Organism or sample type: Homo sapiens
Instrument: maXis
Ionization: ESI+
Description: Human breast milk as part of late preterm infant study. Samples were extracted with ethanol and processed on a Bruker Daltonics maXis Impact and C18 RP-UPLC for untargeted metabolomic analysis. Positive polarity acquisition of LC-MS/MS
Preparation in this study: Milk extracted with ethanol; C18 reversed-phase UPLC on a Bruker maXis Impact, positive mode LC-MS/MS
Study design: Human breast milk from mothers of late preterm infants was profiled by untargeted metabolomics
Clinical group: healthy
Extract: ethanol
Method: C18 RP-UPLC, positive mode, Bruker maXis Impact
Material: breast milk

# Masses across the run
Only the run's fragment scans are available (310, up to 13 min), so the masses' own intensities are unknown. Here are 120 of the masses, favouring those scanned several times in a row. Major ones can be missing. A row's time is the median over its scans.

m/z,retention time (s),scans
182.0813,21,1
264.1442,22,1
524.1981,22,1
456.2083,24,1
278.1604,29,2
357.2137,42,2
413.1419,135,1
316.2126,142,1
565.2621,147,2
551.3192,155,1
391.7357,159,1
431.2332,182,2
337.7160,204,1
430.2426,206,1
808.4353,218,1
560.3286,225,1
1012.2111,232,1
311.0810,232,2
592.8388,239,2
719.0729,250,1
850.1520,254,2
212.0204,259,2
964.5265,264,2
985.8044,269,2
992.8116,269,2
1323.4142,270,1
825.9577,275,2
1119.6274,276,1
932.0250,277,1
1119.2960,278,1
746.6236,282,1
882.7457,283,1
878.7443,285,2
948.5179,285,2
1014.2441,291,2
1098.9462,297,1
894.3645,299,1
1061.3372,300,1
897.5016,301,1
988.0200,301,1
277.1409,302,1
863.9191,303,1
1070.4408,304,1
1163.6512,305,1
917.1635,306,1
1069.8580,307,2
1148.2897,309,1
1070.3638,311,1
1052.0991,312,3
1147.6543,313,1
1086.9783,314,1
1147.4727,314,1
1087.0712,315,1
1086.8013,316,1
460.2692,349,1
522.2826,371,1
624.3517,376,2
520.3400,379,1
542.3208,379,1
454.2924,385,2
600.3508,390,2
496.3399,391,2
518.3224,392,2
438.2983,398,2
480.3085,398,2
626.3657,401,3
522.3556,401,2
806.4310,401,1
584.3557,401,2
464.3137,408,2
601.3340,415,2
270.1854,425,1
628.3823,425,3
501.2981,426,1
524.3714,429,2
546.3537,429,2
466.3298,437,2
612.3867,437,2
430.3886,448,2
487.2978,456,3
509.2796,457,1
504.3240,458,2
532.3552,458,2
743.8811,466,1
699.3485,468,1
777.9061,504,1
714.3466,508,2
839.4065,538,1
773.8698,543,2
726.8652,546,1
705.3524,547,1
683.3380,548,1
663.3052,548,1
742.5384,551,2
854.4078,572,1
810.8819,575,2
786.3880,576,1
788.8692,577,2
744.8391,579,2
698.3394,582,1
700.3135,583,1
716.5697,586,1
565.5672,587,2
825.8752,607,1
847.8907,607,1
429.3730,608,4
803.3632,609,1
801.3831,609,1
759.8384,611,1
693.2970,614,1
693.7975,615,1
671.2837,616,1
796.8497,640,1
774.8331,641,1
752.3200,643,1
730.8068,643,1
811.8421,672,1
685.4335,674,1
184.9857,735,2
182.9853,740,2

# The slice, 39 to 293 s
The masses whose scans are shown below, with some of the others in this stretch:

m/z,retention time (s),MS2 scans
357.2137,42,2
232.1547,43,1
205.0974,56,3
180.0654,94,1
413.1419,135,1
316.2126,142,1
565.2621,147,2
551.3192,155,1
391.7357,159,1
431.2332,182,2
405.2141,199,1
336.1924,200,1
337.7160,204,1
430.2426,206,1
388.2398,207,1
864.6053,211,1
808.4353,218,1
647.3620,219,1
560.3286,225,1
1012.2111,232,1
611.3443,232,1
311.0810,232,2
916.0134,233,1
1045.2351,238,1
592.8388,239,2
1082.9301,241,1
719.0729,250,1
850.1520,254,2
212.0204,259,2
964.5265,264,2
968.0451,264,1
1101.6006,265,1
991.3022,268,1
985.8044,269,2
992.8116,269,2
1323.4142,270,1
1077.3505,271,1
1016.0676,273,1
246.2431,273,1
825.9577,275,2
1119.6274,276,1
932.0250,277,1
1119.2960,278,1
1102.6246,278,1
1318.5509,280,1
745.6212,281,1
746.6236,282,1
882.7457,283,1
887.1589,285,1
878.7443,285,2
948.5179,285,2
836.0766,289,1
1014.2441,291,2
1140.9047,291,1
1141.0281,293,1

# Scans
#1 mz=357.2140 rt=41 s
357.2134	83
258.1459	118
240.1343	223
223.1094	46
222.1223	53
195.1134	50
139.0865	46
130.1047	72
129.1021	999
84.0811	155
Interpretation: The ion is C16H29N4O5+. Estimated probability 0.97.
Peak assignments:
- 84.0811: C5H10N+
- 129.1021: C6H13N2O+
- 139.0865: C7H11N2O+
- 195.1134: C10H15N2O2+
- 240.1343: C11H18N3O3+
- 357.2134: precursor
Ranked candidates:
- 17% Glu-Lys-Val, CC(C)C(NC(=O)C(CCCCN)NC(=O)C(N)CCC(=O)O)C(=O)O as [M+H-H2O]+
- 11% CC(C)C(NC(=O)C(CCCCN)NC(=O)C1CCC(=O)N1)C(=O)O as [M+H]+ (in silico)
- 72% none of these

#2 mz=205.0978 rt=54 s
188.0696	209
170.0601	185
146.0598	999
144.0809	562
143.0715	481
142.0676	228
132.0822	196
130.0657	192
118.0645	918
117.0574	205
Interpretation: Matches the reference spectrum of Tryptophan. Formula C11H12N2O2, ion [M+H]+, structure NC(Cc1c[nH]c2ccccc12)C(=O)O.
Peak assignments:
- 117.0574: C8H7N+•
- 118.0645: C8H8N+ (piece *c1c[nH]c2ccccc12)
- 130.0657: C9H8N+ indolylmethyl (quinolinium)
- 144.0809: C10H10N+ (CH3NO2 lost)
- 146.0598: C9H8NO+ (C2H5NO lost)
- 170.0601: C11H8NO+ (H2O + NH3 lost)
- 188.0696: C11H10NO2+ (NH3 lost)

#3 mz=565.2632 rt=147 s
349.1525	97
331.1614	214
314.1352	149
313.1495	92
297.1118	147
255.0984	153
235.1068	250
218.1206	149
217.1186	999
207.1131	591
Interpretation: C25H37N6O9+; most likely C25H36N6O9 as [M+H]+. No structure assigned. Estimated probability 0.98.
Peak assignments:
- 207.1131: C11H15N2O2+
- 235.1068: C12H15N2O3+
- 255.0984: C12H11N6O+
- 297.1118: C18H17O4+
- 314.1352: C13H20N3O6+
- 331.1614: C13H23N4O6+
Ranked candidates for C25H36N6O9 [M+H]+:
- 20% CC(O)C(NC(=O)C1CCCN1C(=O)C(CC(N)=O)NC(=O)C(Cc1ccccc1)NC(=O)C(N)CO)C(=O)O (in silico)
- 80% none of these

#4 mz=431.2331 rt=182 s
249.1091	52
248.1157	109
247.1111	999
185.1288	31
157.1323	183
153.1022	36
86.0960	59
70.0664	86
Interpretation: [M+H]+ of C19H34N4O5S; a weak lead is CCC(C)C(NC(=O)C(C)N)C(=O)N1CCCC1C(=O)NC(CCSC)C(=O)O or something close to it. Estimated probability 0.51. Class: Polypeptides.
Peak assignments:
- 86.0960: C5H12N+
- 247.1111: C10H19N2O3S+
Ranked candidates for C19H34N4O5S [M+H]+:
- 35% CCC(C)C(NC(=O)C(C)N)C(=O)N1CCCC1C(=O)NC(CCSC)C(=O)O
- 18% CSCCC(NC(=O)C1CCCN1C(=O)C(CC(C)C)NC(=O)C(C)N)C(=O)O
- 47% none of these

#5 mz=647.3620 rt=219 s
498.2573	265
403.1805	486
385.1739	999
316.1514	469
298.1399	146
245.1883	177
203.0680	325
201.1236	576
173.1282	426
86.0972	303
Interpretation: Tentative composition C28H51N6O11+. Estimated probability 0.80.
Peak assignments:
- 86.0972: C5H12N+
- 173.1282: C8H17N2O2+
- 201.1236: C9H17N2O3+
- 203.0680: C8H7N6O+
- 245.1883: C15H23N3+•
- 298.1399: C13H20N3O5+
- 316.1514: C15H24O7+•

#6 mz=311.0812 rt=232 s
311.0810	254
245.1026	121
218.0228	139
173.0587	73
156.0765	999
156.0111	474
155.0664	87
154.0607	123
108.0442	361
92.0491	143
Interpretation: [M+H]+ of C12H14N4O4S, probably Sulfadimethoxine, COc1cc(NS(=O)(=O)c2ccc(N)cc2)nc(OC)n1. Estimated probability 0.79. Class: Benzene and substituted derivatives.
Peak assignments:
- 92.0491: C6H6N+ (piece *c1ccc(N)cc1)
- 108.0442: C6H6NO+
- 154.0607: C6H8N3O2+ (piece *Nc1cc(OC)nc(OC)n1)
- 156.0111: C6H6NO2S+ (piece *S(=O)(=O)c1ccc(N)cc1)
- 156.0765: C6H10N3O2+ (piece *Nc1cc(OC)nc(OC)n1)
- 218.0228: C6H8N3O4S+ (piece *S(=O)(=O)Nc1cc(OC)nc(OC)n1)
- 245.1026: C12H13N4O2+ (H2O2S lost)
- 311.0810: precursor
Ranked candidates for C12H14N4O4S [M+H]+:
- 79% Sulfadimethoxine, COc1cc(NS(=O)(=O)c2ccc(N)cc2)nc(OC)n1
- 9% sulphamoprine, COc1cc(OC)nc(NS(=O)(=O)c2ccc(N)cc2)n1
- 5% Sulfadoxine, COc1ncnc(NS(=O)(=O)c2ccc(N)cc2)c1OC
- 7% none of these

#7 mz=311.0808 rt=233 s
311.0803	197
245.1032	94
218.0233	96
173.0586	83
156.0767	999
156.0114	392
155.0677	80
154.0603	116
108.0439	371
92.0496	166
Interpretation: [M+H]+ of C12H14N4O4S, probably Sulfadimethoxine, COc1cc(NS(=O)(=O)c2ccc(N)cc2)nc(OC)n1. Estimated probability 0.79. Class: Benzene and substituted derivatives.
Peak assignments:
- 92.0496: C6H6N+ (piece *c1ccc(N)cc1)
- 108.0439: C6H6NO+
- 154.0603: C6H8N3O2+ (piece *Nc1cc(OC)nc(OC)n1)
- 156.0114: C6H6NO2S+ (piece *S(=O)(=O)c1ccc(N)cc1)
- 156.0767: C6H10N3O2+ (piece *Nc1cc(OC)nc(OC)n1)
- 218.0233: C6H8N3O4S+ (piece *S(=O)(=O)Nc1cc(OC)nc(OC)n1)
- 245.1032: C12H13N4O2+ (H2O2S lost)
- 311.0803: precursor
Ranked candidates for C12H14N4O4S [M+H]+:
- 79% Sulfadimethoxine, COc1cc(NS(=O)(=O)c2ccc(N)cc2)nc(OC)n1
- 9% sulphamoprine, COc1cc(OC)nc(NS(=O)(=O)c2ccc(N)cc2)n1
- 5% Sulfadoxine, COc1ncnc(NS(=O)(=O)c2ccc(N)cc2)c1OC
- 7% none of these

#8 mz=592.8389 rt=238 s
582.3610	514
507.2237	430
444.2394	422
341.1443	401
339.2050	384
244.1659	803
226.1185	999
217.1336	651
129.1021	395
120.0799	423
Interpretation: Small ions: 129.1021 C6H13N2O+.

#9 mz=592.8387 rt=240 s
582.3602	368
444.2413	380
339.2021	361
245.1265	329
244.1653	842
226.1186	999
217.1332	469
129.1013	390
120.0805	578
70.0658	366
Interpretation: Small ions: 120.0805 C8H10N+.

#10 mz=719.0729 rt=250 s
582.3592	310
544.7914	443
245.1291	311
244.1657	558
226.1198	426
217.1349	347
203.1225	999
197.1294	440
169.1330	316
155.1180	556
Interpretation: Small ions: 169.1330 C9H17N2O+, 155.1180 C8H15N2O+.

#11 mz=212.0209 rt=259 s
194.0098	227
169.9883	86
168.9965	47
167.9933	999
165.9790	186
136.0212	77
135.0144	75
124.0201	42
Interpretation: [M+H]+ of C9H9NOS2, probably 2-(1,3-benzothiazol-2-ylsulfanyl)ethanol, OCCSc1nc2ccccc2s1. Estimated probability 0.73.
Peak assignments:
- 136.0212: C7H6NS+ (piece *c1nc2ccccc2s1)
- 167.9933: C7H6NS2+ (C2H4O lost)
- 194.0098: C9H8NS2+ (H2O lost)
Ranked candidates for C9H9NOS2 [M+H]+:
- 73% 2-(1,3-benzothiazol-2-ylsulfanyl)ethanol, OCCSc1nc2ccccc2s1
- 3% 1-(1,3-benzothiazol-2-ylsulfanyl)ethanol, CC(O)Sc1nc2ccccc2s1
- 3% 2-(2,1-benzothiazol-3-ylsulfanyl)ethanol, OCCSc1snc2ccccc12
- 21% none of these

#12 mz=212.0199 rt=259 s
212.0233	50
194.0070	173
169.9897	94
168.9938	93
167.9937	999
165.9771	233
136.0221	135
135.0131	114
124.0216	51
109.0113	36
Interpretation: [M+H]+ of C9H9NOS2, probably 2-(1,3-benzothiazol-2-ylsulfanyl)ethanol, OCCSc1nc2ccccc2s1. Estimated probability 0.73.
Peak assignments:
- 124.0216: C6H6NS+ (C3H4OS lost)
- 135.0131: C7H5NS+•
- 136.0221: C7H6NS+ (piece *c1nc2ccccc2s1)
- 165.9771: C7H4NS2+ (C2H6O lost)
- 167.9937: C7H6NS2+ (C2H4O lost)
Ranked candidates for C9H9NOS2 [M+H]+:
- 73% 2-(1,3-benzothiazol-2-ylsulfanyl)ethanol, OCCSc1nc2ccccc2s1
- 3% 1-(1,3-benzothiazol-2-ylsulfanyl)ethanol, CC(O)Sc1nc2ccccc2s1
- 3% 2-(2,1-benzothiazol-3-ylsulfanyl)ethanol, OCCSc1snc2ccccc12
- 21% none of these

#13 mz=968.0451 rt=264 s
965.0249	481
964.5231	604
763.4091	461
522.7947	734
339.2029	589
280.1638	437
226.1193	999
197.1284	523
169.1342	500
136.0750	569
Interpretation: No confident match or formula.

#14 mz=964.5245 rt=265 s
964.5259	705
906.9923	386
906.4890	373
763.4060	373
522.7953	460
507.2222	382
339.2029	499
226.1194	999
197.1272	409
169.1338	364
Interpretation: Small ions: 169.1338 C9H17N2O+.

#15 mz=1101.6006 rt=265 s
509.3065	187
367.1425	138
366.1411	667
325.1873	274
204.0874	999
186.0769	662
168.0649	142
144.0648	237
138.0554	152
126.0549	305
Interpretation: Small ions: 168.0649 C8H10NO3+, 126.0549 C6H8NO2+.

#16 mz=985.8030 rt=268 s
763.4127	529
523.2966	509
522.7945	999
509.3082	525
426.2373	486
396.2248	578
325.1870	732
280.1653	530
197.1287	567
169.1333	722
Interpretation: Small ions: 169.1333 C9H17N2O+.

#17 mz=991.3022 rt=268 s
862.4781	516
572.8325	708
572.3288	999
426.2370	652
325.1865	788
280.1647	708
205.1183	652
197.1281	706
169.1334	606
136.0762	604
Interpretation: Small ions: 169.1334 C9H17N2O+.

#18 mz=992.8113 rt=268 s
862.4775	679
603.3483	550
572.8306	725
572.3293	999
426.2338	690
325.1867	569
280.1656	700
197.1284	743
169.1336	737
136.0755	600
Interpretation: Small ions: 169.1336 C9H17N2O+, 136.0755 C8H10NO+.

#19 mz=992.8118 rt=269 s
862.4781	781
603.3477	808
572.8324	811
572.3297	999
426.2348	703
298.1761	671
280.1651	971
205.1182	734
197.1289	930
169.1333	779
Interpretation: Small ions: 169.1333 C9H17N2O+.

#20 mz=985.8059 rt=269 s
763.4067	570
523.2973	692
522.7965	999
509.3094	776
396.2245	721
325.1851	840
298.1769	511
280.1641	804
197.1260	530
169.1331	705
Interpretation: Small ions: 169.1331 C9H17N2O+.

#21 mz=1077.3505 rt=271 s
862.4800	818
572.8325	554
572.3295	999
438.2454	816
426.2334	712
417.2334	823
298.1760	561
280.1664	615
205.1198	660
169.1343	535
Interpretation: No annotation.

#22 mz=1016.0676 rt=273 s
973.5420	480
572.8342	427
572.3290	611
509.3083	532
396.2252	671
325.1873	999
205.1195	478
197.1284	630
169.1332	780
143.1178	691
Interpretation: Small ions: 169.1332 C9H17N2O+, 143.1178 C7H15N2O+.

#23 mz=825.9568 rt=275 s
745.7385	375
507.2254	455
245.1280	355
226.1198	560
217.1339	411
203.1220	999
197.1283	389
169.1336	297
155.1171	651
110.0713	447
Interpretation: Small ions: 169.1336 C9H17N2O+, 110.0713 C5H8N3+.

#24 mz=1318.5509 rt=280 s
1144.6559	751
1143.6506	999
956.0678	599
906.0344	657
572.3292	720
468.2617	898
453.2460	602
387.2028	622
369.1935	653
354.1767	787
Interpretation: No confident match or formula.

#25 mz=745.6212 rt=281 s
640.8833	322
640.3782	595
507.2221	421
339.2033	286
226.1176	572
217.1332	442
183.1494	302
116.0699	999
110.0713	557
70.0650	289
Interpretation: Small ions: 110.0713 C5H8N3+, 70.0650 C4H8N+.

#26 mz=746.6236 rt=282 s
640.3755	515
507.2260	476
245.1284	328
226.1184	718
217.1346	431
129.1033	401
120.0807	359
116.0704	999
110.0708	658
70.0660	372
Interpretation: Small ions: 120.0807 C8H10N+, 116.0704 C5H10NO2+, 110.0708 C5H8N3+.

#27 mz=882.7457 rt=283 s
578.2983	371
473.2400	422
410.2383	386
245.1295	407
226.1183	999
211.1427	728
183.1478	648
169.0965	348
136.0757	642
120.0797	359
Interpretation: Small ions: 169.0965 C8H13N2O2+, 136.0757 C8H10NO+.

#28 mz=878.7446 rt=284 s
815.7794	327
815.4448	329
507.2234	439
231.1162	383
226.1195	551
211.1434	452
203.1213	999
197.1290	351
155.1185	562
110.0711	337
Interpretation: Small ions: 110.0711 C5H8N3+.

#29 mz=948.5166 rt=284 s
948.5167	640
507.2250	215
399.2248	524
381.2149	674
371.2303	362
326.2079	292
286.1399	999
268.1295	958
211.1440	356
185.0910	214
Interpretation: Not annotated.

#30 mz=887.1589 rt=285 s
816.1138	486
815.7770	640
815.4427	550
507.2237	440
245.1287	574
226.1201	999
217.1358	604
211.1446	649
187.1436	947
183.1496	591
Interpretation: Unknown.

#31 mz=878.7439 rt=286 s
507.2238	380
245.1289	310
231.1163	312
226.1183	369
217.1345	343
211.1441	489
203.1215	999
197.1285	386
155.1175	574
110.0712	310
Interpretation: Small ions: 155.1175 C8H15N2O+, 110.0712 C5H8N3+.

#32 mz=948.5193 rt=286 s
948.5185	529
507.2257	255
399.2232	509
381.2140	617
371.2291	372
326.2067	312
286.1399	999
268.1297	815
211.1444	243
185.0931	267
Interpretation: Not annotated.

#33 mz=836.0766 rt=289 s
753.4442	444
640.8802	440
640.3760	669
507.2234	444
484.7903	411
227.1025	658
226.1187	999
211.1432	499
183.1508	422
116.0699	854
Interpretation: No confident match or formula.

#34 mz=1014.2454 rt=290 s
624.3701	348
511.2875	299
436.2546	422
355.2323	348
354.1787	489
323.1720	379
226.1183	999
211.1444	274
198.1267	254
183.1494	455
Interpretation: No confident match or formula.

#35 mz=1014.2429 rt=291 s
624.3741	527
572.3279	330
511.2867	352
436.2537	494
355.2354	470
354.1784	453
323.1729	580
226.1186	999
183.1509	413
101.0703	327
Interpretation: Unassigned.

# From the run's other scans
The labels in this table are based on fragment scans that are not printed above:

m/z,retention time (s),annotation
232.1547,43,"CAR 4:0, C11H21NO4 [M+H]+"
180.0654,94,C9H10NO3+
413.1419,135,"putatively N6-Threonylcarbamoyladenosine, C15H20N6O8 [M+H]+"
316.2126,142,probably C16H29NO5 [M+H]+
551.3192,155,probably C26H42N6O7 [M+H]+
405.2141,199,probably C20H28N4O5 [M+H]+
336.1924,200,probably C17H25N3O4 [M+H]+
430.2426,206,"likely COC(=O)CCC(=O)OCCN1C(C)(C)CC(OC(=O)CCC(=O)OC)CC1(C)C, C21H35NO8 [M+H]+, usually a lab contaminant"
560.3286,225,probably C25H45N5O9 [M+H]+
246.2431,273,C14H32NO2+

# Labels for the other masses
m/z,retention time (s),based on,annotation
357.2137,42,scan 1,C16H29N4O5+
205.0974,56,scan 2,"putatively Tryptophan, C11H12N2O2 [M+H]+"
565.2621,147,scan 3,probably C25H36N6O9 [M+H]+
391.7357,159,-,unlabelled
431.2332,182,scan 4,"tentatively CCC(C)C(NC(=O)C(C)N)C(=O)N1CCCC1C(=O)NC(CCSC)C(=O)O or an isomer, C19H34N4O5S [M+H]+"
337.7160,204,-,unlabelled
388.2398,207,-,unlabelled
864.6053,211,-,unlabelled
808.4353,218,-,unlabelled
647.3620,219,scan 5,tentatively C28H51N6O11+
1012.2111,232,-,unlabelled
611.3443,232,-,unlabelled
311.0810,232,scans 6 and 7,"likely Sulfadimethoxine, C12H14N4O4S [M+H]+, often an added standard"
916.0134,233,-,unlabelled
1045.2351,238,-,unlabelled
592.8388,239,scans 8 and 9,unlabelled
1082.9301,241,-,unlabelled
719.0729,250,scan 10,unlabelled
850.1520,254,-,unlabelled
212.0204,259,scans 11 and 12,"likely 2-(1,3-benzothiazol-2-ylsulfanyl)ethanol, C9H9NOS2 [M+H]+, usually a lab contaminant"
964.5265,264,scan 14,unlabelled
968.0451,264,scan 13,unlabelled
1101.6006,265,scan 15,unlabelled
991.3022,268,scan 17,unlabelled
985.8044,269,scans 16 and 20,unlabelled
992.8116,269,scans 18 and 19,unlabelled
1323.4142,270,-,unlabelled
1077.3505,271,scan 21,unlabelled
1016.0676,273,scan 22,unlabelled
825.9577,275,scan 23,unlabelled
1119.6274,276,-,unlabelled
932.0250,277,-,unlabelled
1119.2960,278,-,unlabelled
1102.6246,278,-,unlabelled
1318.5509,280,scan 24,unlabelled
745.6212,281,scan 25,unlabelled
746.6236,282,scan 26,unlabelled
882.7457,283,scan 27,unlabelled
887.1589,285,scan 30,unlabelled
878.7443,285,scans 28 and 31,unlabelled
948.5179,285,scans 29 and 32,unlabelled
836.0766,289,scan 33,unlabelled
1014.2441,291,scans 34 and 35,unlabelled
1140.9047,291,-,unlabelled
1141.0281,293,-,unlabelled